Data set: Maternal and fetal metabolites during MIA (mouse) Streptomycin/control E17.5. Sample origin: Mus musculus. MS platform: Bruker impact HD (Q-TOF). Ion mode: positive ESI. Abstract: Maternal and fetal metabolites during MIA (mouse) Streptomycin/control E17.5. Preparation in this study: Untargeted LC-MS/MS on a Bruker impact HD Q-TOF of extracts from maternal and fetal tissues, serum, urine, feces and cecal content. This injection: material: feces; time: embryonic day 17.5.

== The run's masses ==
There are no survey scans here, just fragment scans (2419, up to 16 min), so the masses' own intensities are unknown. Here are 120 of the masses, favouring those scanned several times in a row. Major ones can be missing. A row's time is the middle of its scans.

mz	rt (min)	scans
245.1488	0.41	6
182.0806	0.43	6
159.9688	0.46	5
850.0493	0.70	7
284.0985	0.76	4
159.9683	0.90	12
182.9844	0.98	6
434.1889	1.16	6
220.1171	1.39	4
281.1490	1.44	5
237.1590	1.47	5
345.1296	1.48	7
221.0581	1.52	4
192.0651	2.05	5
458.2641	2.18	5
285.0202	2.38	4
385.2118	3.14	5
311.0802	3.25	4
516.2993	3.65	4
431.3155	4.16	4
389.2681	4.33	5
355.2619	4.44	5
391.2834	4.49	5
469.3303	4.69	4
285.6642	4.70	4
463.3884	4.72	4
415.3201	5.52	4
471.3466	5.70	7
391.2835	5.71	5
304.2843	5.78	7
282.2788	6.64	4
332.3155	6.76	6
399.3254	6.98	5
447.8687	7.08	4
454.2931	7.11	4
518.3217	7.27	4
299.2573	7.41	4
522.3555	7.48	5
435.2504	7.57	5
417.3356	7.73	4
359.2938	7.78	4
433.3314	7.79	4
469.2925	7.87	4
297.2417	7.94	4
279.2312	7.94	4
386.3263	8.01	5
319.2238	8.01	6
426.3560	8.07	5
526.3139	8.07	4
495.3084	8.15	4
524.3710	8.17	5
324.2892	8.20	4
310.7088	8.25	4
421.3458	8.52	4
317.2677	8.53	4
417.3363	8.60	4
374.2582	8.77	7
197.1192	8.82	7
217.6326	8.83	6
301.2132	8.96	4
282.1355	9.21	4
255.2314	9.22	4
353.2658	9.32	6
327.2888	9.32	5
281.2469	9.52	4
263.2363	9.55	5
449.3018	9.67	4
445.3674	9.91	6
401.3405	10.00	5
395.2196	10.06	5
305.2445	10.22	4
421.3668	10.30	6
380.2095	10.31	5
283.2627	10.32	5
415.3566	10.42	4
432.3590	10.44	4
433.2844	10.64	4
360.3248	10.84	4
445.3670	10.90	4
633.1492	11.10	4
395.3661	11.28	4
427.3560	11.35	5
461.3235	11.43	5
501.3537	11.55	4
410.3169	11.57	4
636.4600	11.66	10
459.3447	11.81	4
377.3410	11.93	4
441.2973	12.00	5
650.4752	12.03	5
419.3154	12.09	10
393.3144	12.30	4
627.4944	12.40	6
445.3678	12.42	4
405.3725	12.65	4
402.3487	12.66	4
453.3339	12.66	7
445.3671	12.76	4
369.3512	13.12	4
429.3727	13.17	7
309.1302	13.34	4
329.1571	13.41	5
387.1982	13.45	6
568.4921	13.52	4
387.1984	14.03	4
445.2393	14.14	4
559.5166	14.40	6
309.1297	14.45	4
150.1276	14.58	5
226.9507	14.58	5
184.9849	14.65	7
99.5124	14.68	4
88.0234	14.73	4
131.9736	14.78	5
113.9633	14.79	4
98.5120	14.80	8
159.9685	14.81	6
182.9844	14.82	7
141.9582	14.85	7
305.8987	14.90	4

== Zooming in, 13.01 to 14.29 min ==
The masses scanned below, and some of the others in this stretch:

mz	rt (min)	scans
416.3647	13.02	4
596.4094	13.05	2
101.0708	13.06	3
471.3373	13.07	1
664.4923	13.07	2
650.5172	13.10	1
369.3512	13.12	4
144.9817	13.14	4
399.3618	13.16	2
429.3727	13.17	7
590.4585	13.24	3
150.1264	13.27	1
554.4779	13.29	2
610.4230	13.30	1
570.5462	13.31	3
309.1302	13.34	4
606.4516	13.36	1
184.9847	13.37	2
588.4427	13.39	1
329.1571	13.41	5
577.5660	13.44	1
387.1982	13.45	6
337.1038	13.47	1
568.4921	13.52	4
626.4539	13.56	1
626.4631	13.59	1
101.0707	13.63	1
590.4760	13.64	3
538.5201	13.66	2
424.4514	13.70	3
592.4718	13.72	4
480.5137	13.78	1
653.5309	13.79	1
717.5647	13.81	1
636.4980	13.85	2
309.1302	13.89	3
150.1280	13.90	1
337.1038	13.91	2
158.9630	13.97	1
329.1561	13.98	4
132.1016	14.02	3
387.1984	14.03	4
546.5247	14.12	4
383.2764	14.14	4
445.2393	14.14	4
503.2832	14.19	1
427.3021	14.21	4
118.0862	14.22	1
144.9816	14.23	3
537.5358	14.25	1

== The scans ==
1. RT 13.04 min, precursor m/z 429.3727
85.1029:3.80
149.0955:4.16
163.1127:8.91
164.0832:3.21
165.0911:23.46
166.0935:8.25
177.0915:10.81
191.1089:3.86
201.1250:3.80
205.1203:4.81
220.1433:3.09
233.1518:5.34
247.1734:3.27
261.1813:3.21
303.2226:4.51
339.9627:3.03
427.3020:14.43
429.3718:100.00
The ion is C29H49O2+. This scan alone may not settle the call.

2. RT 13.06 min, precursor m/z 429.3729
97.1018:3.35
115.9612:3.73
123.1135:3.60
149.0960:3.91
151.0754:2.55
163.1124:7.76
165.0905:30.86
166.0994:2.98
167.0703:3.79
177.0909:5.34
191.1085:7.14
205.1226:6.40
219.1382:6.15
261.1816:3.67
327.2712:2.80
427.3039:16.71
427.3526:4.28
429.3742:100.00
Low-mass fragments fit 167.0703 C9H11O3+, 151.0754 C9H11O2+, 149.0960 C10H13O+. Formula: undetermined. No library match.

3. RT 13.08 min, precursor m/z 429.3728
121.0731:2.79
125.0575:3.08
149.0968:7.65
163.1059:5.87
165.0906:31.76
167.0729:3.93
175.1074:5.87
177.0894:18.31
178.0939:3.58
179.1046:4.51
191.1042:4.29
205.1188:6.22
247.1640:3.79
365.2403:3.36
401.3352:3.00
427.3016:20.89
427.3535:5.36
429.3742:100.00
Formula: undetermined. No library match.

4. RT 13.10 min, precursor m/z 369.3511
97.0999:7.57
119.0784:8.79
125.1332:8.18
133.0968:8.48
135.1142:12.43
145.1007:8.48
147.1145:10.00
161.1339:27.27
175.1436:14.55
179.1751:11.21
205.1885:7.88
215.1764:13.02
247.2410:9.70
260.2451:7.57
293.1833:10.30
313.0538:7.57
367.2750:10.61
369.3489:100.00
Best ion formula, uncertain: C27H45+. This scan alone may not settle the call.

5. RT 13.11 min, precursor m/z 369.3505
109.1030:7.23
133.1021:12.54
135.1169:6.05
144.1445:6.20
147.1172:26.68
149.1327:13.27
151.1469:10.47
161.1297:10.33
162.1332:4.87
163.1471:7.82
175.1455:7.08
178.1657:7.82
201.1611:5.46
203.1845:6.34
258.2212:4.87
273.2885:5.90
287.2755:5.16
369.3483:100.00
Best ion formula, uncertain: C27H45+.

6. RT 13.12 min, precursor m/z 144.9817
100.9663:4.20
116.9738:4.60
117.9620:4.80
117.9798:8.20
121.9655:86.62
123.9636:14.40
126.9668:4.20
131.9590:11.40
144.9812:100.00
Likely inorganic or metal-containing ion. (p = 0.80)

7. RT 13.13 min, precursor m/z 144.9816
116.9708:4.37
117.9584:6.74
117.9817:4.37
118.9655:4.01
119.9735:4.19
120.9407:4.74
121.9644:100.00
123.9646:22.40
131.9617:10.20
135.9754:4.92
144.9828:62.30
Likely inorganic or metal-containing ion. (p = 0.80)

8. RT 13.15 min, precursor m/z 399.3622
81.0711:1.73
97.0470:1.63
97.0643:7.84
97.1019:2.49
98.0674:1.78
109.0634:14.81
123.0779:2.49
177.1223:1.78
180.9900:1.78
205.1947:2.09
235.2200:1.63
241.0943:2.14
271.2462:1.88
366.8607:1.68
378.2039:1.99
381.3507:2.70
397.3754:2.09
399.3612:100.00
Best ion formula, uncertain: C28H47O+.

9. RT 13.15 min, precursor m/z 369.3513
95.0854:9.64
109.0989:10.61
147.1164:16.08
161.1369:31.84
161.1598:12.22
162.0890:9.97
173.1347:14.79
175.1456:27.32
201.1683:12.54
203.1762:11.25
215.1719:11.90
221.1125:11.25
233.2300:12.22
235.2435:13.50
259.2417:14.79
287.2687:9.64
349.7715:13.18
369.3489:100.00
Best ion formula, uncertain: C27H45+.

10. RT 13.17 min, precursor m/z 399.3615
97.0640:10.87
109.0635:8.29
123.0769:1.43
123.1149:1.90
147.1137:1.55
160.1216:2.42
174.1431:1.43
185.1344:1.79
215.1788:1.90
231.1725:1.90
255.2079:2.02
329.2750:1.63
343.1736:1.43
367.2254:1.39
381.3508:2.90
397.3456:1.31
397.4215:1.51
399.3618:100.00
C28H47O+; most likely C28H46O as [M+H]+. No structure assigned.

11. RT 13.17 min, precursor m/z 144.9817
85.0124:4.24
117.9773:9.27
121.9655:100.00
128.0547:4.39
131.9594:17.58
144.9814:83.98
Likely inorganic or metal-containing ion. (p = 0.80)

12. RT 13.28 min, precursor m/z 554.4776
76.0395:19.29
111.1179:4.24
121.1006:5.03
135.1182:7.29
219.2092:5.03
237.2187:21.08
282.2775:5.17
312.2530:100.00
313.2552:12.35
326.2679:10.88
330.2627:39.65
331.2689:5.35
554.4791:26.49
C33H64NO5+; most likely C33H63NO5 as [M+H]+. No structure assigned. (p = 0.97). Likely class: Carboxylic acids and derivatives.
Possible structures for C33H63NO5 [M+H]+ (probability):
0.17 Topostin B-553, CCCCCCCCCCCCCC(CC(=O)NCC(=O)O)OC(=O)CCCCCCCCCCCC(C)C
0.14 CC(C)CCCCCCCCCCCC(=O)OC(CCCCCCCCCCC(C)C)CC(=O)NCC(=O)O
0.69 something else
Peaks:
76.0395 = C2H6NO2+
121.1006 = C9H13+
219.2092 = C16H27+
282.2775 = C18H36NO+
312.2530 = C18H34NO3+
326.2679 = C19H36NO3+
330.2627 = C18H36NO4+
554.4791 = C33H64NO5+ (precursor)

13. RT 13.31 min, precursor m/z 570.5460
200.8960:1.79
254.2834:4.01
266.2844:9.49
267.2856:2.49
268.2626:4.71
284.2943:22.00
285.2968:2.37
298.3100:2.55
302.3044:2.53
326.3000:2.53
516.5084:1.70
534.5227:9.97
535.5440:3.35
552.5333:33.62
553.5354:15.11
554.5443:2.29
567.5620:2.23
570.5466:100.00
A weak lead: Cer 35:0;O3, C35H71NO4, [M+H]+. (p = 0.51).
Peaks:
254.2834 = C17H36N+
266.2844 = C18H36N+
268.2626 = C17H34NO+
284.2943 = C18H38NO+
298.3100 = C19H40NO+
302.3044 = C18H40NO2+
534.5227 = C35H68NO2+ (2 H2O lost)
552.5333 = C35H70NO3+ (H2O lost)
570.5466 = C35H72NO4+ (precursor)

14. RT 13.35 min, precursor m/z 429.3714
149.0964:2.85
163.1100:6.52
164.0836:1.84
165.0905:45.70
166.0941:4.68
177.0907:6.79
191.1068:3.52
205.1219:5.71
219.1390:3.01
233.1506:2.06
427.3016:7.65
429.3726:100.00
C29H49O2+; most likely C29H48O2 as [M+H]+. No structure assigned. (p = 0.83). Likely class: Prenol lipids. This scan alone may not settle the call.
Possible structures for C29H48O2 [M+H]+ (probability):
0.20 Cc1c(C)c2c(c(C)c1O)CCC(C)(C=CCC(C)CCCC(C)CCCC(C)C)O2
0.03 Cc1c(C)c2c(c(C)c1O)CCC(C)(CCCC(C)CCCC(C)CCC1CC1C)O2
0.03 C=C(C)C(CCC(C)CCCC(C)C)CCC1(C)CCc2c(C)c(O)c(C)c(C)c2O1
0.74 something else
Peaks:
149.0964 = C10H13O+
165.0905 = C10H13O2+
177.0907 = C11H13O2+
191.1068 = C12H15O2+
205.1219 = C13H17O2+
429.3726 = C29H49O2+ (precursor)

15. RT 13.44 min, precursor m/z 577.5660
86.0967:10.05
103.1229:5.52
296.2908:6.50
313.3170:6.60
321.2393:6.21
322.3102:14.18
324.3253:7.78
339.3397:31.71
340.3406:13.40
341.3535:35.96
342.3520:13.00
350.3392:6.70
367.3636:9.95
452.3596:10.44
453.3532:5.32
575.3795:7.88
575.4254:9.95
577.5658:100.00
Low-mass fragments fit 103.1229 C5H15N2+, 86.0967 C5H12N+. Formula: undetermined. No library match.

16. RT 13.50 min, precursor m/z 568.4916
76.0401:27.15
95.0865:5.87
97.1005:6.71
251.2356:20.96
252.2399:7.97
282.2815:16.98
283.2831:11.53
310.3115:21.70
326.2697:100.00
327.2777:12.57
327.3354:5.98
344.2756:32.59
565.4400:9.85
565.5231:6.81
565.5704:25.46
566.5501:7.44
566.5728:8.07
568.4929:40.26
Best ion formula, uncertain: C34H66NO5+. This scan alone may not settle the call.

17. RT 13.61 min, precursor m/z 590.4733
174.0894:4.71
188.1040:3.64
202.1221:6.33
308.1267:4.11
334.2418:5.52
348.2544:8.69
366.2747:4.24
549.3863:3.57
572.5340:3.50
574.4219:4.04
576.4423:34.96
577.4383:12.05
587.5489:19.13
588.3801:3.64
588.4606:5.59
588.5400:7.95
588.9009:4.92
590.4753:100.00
Best ion formula, uncertain: C34H65NNaO5+. This ion alone may not settle the call.

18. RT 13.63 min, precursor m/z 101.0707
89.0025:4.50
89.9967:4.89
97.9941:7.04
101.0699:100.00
Best ion formula, uncertain: C4H9N2O+.

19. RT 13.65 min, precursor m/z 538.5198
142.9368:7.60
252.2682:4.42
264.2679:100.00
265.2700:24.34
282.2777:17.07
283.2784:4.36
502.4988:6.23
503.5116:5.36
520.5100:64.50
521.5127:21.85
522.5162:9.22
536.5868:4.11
Level 3: Cer 18:1;O2/16:0 | C34H67NO3 | [M+H]+.
Peaks:
252.2682 = C17H34N+
264.2679 = C18H34N+
282.2777 = C18H36NO+
502.4988 = C34H64NO+ (2 H2O lost)

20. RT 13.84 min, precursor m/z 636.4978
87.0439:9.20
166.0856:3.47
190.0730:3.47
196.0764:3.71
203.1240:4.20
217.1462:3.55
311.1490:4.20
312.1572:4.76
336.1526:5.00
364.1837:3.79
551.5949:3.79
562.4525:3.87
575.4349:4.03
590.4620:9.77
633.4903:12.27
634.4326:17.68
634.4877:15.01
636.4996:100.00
Low-mass fragments fit 87.0439 C4H7O2+. Formula: undetermined. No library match.

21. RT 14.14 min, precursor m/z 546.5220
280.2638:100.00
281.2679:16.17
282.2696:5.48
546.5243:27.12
Candidate ion formulas, none certain: C36H68NO2+, score 0.26. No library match.

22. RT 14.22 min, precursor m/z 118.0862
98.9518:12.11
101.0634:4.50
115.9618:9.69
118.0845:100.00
The ion is C5H12NO2+.

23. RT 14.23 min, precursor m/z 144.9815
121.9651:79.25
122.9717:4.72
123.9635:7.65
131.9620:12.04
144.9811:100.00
Likely inorganic or metal-containing ion. (p = 0.80)

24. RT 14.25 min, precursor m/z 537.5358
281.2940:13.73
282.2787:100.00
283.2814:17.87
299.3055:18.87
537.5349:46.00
[M+H]+ of C34H68N2O2; a weak lead is N-[2-(hexadecanoylamino)ethyl]hexadecanamide, CCCCCCCCCCCCCCCC(=O)NCCNC(=O)CCCCCCCCCCCCCCC or something close to it. (p = 0.51). Likely class: Fatty Acyls.
Possible structures for C34H68N2O2 [M+H]+ (probability):
0.40 N-[2-(hexadecanoylamino)ethyl]hexadecanamide, CCCCCCCCCCCCCCCC(=O)NCCNC(=O)CCCCCCCCCCCCCCC
0.60 something else
Peaks:
281.2940 = C18H37N2+
282.2787 = C18H36NO+
299.3055 = C18H39N2O+
537.5349 = C34H69N2O2+ (precursor)

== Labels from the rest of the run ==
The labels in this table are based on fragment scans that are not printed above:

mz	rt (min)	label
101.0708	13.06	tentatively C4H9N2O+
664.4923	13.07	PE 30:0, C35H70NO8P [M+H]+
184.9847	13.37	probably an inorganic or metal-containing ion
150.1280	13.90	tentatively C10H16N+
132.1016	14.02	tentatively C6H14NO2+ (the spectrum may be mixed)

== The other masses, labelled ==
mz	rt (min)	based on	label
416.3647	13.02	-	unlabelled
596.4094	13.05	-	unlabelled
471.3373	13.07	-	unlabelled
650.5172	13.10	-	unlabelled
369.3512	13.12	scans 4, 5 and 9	tentatively C27H45+
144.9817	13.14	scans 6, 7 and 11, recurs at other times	probably an inorganic or metal-containing ion (perhaps background, or a peak's tail)
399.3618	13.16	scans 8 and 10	probably C28H46O [M+H]+
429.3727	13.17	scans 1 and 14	probably C29H48O2 [M+H]+
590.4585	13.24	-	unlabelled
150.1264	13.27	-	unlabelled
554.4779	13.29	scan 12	probably C33H63NO5 [M+H]+
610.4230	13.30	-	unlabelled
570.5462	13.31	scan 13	tentatively Cer 35:0;O3, C35H71NO4 [M+H]+
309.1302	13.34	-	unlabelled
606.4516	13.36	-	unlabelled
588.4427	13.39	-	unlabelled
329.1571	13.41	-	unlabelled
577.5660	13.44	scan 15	unlabelled
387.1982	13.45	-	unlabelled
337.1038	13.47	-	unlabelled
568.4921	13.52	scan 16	tentatively C34H66NO5+
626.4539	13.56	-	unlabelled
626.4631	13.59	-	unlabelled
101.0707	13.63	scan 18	tentatively C4H9N2O+
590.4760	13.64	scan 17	tentatively C34H65NNaO5+
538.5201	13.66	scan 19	Cer 18:1;O2/16:0, C34H67NO3 [M+H]+
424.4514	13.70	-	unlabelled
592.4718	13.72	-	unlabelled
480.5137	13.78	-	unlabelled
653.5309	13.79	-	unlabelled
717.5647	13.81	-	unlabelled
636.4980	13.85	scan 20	unlabelled
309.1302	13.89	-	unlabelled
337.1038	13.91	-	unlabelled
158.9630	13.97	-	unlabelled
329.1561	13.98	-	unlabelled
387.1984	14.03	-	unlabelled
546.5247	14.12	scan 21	unlabelled
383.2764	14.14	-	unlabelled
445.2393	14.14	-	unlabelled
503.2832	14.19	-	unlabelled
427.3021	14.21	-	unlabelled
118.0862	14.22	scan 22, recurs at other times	probably C5H12NO2+ (perhaps background, or a peak's tail)
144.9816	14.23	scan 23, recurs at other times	probably an inorganic or metal-containing ion (perhaps background, or a peak's tail)
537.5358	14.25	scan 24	tentatively N-[2-(hexadecanoylamino)ethyl]hexadecanamide or an isomer, C34H68N2O2 [M+H]+, usually a lab contaminant